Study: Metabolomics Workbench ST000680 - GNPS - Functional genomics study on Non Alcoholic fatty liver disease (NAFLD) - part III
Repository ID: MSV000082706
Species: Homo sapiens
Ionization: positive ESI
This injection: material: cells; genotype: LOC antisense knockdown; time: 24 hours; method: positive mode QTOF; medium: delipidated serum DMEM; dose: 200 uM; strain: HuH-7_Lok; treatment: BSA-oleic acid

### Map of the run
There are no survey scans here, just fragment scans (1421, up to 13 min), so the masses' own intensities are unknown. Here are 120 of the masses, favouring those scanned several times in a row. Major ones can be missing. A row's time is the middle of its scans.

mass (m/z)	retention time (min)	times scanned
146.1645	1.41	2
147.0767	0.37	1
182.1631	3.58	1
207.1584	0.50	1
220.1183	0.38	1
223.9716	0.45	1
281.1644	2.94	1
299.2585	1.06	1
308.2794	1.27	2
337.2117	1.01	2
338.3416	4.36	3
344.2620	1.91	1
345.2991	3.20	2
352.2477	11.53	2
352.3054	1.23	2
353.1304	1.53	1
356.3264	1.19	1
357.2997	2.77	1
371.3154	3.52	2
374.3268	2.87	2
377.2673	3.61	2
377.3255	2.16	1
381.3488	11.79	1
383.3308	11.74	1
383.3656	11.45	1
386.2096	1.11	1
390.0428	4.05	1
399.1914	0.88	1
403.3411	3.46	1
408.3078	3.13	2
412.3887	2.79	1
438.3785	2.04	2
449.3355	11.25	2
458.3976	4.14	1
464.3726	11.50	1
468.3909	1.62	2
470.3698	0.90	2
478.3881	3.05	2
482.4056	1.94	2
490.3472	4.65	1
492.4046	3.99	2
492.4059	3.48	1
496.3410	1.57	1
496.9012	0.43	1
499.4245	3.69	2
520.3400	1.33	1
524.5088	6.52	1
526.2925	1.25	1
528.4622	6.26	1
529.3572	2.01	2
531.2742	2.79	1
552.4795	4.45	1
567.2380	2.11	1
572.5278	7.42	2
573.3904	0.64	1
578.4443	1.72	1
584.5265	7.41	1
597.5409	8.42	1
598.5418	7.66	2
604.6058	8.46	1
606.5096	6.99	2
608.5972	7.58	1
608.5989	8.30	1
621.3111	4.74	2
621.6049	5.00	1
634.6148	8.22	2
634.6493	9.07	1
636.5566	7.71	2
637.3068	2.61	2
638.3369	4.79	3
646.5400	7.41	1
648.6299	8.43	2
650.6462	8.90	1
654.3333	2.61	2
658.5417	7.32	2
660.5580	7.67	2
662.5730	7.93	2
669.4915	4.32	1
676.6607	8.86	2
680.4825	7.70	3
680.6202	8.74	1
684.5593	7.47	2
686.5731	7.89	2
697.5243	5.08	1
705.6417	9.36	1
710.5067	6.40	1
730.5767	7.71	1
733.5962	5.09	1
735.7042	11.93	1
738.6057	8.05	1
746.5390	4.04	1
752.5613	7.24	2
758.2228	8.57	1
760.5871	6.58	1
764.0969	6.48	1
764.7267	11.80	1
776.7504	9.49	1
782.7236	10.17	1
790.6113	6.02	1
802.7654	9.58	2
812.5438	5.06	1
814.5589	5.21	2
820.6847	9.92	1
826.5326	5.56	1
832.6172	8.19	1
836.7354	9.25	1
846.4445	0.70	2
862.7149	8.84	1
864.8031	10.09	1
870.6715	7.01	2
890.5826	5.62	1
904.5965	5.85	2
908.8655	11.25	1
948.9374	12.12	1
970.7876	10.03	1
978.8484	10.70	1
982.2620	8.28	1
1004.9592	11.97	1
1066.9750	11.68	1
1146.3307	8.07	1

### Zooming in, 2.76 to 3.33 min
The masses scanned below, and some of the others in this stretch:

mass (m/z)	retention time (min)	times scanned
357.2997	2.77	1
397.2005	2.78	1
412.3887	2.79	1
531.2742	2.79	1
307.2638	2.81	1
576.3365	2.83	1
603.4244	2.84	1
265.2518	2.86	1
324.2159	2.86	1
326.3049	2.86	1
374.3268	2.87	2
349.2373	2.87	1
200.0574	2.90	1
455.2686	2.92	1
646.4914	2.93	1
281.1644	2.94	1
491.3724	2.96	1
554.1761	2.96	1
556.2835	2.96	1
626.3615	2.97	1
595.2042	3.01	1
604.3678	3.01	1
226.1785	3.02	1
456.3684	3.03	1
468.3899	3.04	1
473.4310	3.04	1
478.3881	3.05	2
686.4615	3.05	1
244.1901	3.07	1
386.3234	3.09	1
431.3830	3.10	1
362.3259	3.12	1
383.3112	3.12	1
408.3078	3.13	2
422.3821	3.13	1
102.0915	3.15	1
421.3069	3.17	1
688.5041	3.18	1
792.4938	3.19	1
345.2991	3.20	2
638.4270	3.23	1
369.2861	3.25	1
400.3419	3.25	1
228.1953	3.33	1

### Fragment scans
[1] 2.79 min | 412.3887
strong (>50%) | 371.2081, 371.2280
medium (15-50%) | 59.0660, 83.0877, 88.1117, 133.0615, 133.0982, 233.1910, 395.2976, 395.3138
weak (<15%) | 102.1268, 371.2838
Small ions: 102.1268 C6H16N+, 88.1117 C5H14N+.

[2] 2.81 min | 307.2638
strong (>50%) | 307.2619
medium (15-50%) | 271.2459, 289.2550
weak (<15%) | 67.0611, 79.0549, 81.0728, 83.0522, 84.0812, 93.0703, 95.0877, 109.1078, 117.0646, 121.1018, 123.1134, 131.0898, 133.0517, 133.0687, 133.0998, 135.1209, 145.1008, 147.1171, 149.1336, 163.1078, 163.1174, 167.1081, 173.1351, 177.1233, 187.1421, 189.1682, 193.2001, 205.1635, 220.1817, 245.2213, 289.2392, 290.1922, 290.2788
Small ions: 147.1171 C11H15+, 121.1018 C9H13+, 93.0703 C7H9+, 84.0812 C5H10N+, 79.0549 C6H7+.

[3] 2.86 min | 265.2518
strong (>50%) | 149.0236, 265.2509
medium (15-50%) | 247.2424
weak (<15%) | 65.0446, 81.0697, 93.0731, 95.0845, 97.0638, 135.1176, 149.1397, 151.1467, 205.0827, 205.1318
The ion is C18H33O+.

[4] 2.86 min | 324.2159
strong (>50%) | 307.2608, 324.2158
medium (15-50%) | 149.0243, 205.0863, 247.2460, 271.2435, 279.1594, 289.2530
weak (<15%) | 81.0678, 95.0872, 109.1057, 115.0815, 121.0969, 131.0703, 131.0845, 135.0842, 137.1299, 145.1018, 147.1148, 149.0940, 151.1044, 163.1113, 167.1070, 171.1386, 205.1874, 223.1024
Tentative composition C18H30NO4+. This scan alone may not settle the call.

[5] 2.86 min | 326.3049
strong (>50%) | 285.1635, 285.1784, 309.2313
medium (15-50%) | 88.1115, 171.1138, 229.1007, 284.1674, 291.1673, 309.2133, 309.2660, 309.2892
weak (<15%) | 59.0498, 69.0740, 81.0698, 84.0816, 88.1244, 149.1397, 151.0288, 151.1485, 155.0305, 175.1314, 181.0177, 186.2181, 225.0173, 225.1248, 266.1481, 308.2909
Tentative composition C20H40NO2+.

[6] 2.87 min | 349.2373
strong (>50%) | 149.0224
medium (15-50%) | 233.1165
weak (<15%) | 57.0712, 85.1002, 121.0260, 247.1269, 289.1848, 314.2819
Ranked ion formulas (unconfirmed): C21H33O4+, score 0.64. The first would be C21H32O4 as [M+H]+. Assuming C21H33O4+: assigned ions: 233.1165 C14H17O3+, 149.0224 C8H5O3+, 85.1002 C6H13+.

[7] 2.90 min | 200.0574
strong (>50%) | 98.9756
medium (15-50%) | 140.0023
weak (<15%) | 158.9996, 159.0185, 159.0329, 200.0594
Reads as calcium adduct ion (CaC5H15NO3Na+). (p = 0.61)

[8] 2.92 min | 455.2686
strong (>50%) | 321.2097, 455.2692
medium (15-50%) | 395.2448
Losses from the precursor: C2H4O2 to 395.2448. Ranked ion formulas (unconfirmed): C21H43O8S+, score 0.36.

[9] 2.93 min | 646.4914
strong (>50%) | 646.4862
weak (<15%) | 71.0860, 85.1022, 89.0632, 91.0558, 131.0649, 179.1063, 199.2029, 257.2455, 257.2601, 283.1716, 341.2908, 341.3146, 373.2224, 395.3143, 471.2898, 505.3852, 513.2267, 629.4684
Small ions: 85.1022 C6H13+, 71.0860 C5H11+.

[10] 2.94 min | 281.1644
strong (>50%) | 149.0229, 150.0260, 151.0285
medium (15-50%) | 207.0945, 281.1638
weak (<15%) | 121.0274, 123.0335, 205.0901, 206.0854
Tentative composition C16H23O4+. The selected precursor is its M+2 isotope peak.

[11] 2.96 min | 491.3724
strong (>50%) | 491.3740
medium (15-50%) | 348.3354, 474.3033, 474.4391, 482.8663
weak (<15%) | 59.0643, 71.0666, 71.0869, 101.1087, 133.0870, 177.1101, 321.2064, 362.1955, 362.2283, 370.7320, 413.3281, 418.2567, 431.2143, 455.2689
Tentative composition C28H52NaO5+. The call may need more than this one scan.

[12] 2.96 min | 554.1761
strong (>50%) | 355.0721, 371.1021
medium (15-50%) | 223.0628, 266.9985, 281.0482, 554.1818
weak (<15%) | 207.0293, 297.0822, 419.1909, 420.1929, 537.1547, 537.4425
Ranked ion formulas (unconfirmed): C25H29N3NaO10+, score 0.08.

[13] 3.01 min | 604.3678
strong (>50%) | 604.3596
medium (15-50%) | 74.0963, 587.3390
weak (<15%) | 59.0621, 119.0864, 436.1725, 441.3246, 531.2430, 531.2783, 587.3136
Losses from the precursor: NH3 to 587.3390. Small ions: 119.0864 C9H11+, 74.0963 C4H12N+. Ranked ion formulas (unconfirmed): C30H54NO11+, score 0.30; C37H51ClN3O2+, score 0.08.

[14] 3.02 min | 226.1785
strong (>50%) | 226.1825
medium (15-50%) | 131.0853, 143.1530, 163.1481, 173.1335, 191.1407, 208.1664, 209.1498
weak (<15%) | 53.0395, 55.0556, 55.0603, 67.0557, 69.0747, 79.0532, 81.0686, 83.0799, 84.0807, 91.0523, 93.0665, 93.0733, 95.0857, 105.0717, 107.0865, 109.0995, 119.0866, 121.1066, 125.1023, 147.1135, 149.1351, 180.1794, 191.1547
Losses from the precursor: H2O to 208.1664, H2O + NH3 to 191.1407. Small ions: 163.1481 C12H19+, 95.0857 C7H11+, 84.0807 C5H10N+.

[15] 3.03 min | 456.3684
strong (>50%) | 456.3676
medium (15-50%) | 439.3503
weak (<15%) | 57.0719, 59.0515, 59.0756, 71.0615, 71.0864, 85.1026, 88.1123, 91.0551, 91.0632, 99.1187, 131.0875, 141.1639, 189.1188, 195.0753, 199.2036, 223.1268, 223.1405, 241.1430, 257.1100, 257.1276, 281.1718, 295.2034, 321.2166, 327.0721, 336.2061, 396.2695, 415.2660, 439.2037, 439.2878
Small ions: 141.1639 C10H21+, 91.0551 C7H7+, 88.1123 C5H14N+, 71.0864 C5H11+. Often a marker: 91.0551 (benzyl or tropylium); isomers are possible.

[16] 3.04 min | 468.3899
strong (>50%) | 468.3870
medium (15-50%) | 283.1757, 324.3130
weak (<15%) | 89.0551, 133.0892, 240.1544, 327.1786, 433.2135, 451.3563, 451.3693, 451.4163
Tentative composition C24H54NO7+. The call may need more than this one scan.

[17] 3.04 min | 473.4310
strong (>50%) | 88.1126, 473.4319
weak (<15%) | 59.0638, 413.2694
Small ions: 88.1126 C5H14N+. Ranked ion formulas (unconfirmed): C27H57N2O4+, score 0.18.

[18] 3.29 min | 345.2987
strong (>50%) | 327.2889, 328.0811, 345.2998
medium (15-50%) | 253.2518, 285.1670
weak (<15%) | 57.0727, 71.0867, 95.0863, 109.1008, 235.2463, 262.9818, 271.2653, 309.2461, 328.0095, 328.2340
Tentatively the lipid MG 17:0 (C20H40O4, [M+H]+). (p = 0.53).
Peak formulas, by exact mass:
  345.2998 = C20H41O4+ (precursor)
  327.2889 = C20H39O3+ loss of H2O
  253.2518 = C17H33O+ loss of C3H8O3
  109.1008 = C8H13+
  95.0863 = C7H11+

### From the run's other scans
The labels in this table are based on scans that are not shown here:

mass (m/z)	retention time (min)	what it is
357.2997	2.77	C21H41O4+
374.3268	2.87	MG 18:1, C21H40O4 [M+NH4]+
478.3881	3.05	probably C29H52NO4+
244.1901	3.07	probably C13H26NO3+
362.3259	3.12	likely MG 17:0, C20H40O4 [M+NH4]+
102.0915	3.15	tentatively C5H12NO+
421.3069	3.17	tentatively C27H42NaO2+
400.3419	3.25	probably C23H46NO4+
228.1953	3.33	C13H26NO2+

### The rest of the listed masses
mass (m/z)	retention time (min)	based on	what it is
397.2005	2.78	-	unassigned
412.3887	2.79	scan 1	unassigned
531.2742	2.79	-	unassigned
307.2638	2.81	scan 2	unassigned
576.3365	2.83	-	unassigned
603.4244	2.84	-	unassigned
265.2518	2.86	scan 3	probably C18H33O+
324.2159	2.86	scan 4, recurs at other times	tentatively C18H30NO4+ (perhaps background, or a peak's tail)
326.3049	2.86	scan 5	tentatively C20H40NO2+
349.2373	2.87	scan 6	unassigned
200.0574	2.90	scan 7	probably a calcium adduct ion
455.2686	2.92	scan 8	unassigned
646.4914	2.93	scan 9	unassigned
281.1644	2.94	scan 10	perhaps an isotope peak of C16H23O4+
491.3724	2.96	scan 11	tentatively C28H52NaO5+
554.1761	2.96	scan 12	unassigned
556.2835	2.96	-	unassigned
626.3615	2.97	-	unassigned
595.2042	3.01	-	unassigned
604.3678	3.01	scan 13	unassigned
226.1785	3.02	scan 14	unassigned
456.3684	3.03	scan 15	unassigned
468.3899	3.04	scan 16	tentatively C24H54NO7+
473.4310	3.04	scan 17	unassigned
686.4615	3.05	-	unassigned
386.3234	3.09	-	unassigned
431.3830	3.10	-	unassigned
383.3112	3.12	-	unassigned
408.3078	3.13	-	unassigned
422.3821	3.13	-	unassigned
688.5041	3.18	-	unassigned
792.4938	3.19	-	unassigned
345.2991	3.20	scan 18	tentatively MG 17:0, C20H40O4 [M+H]+
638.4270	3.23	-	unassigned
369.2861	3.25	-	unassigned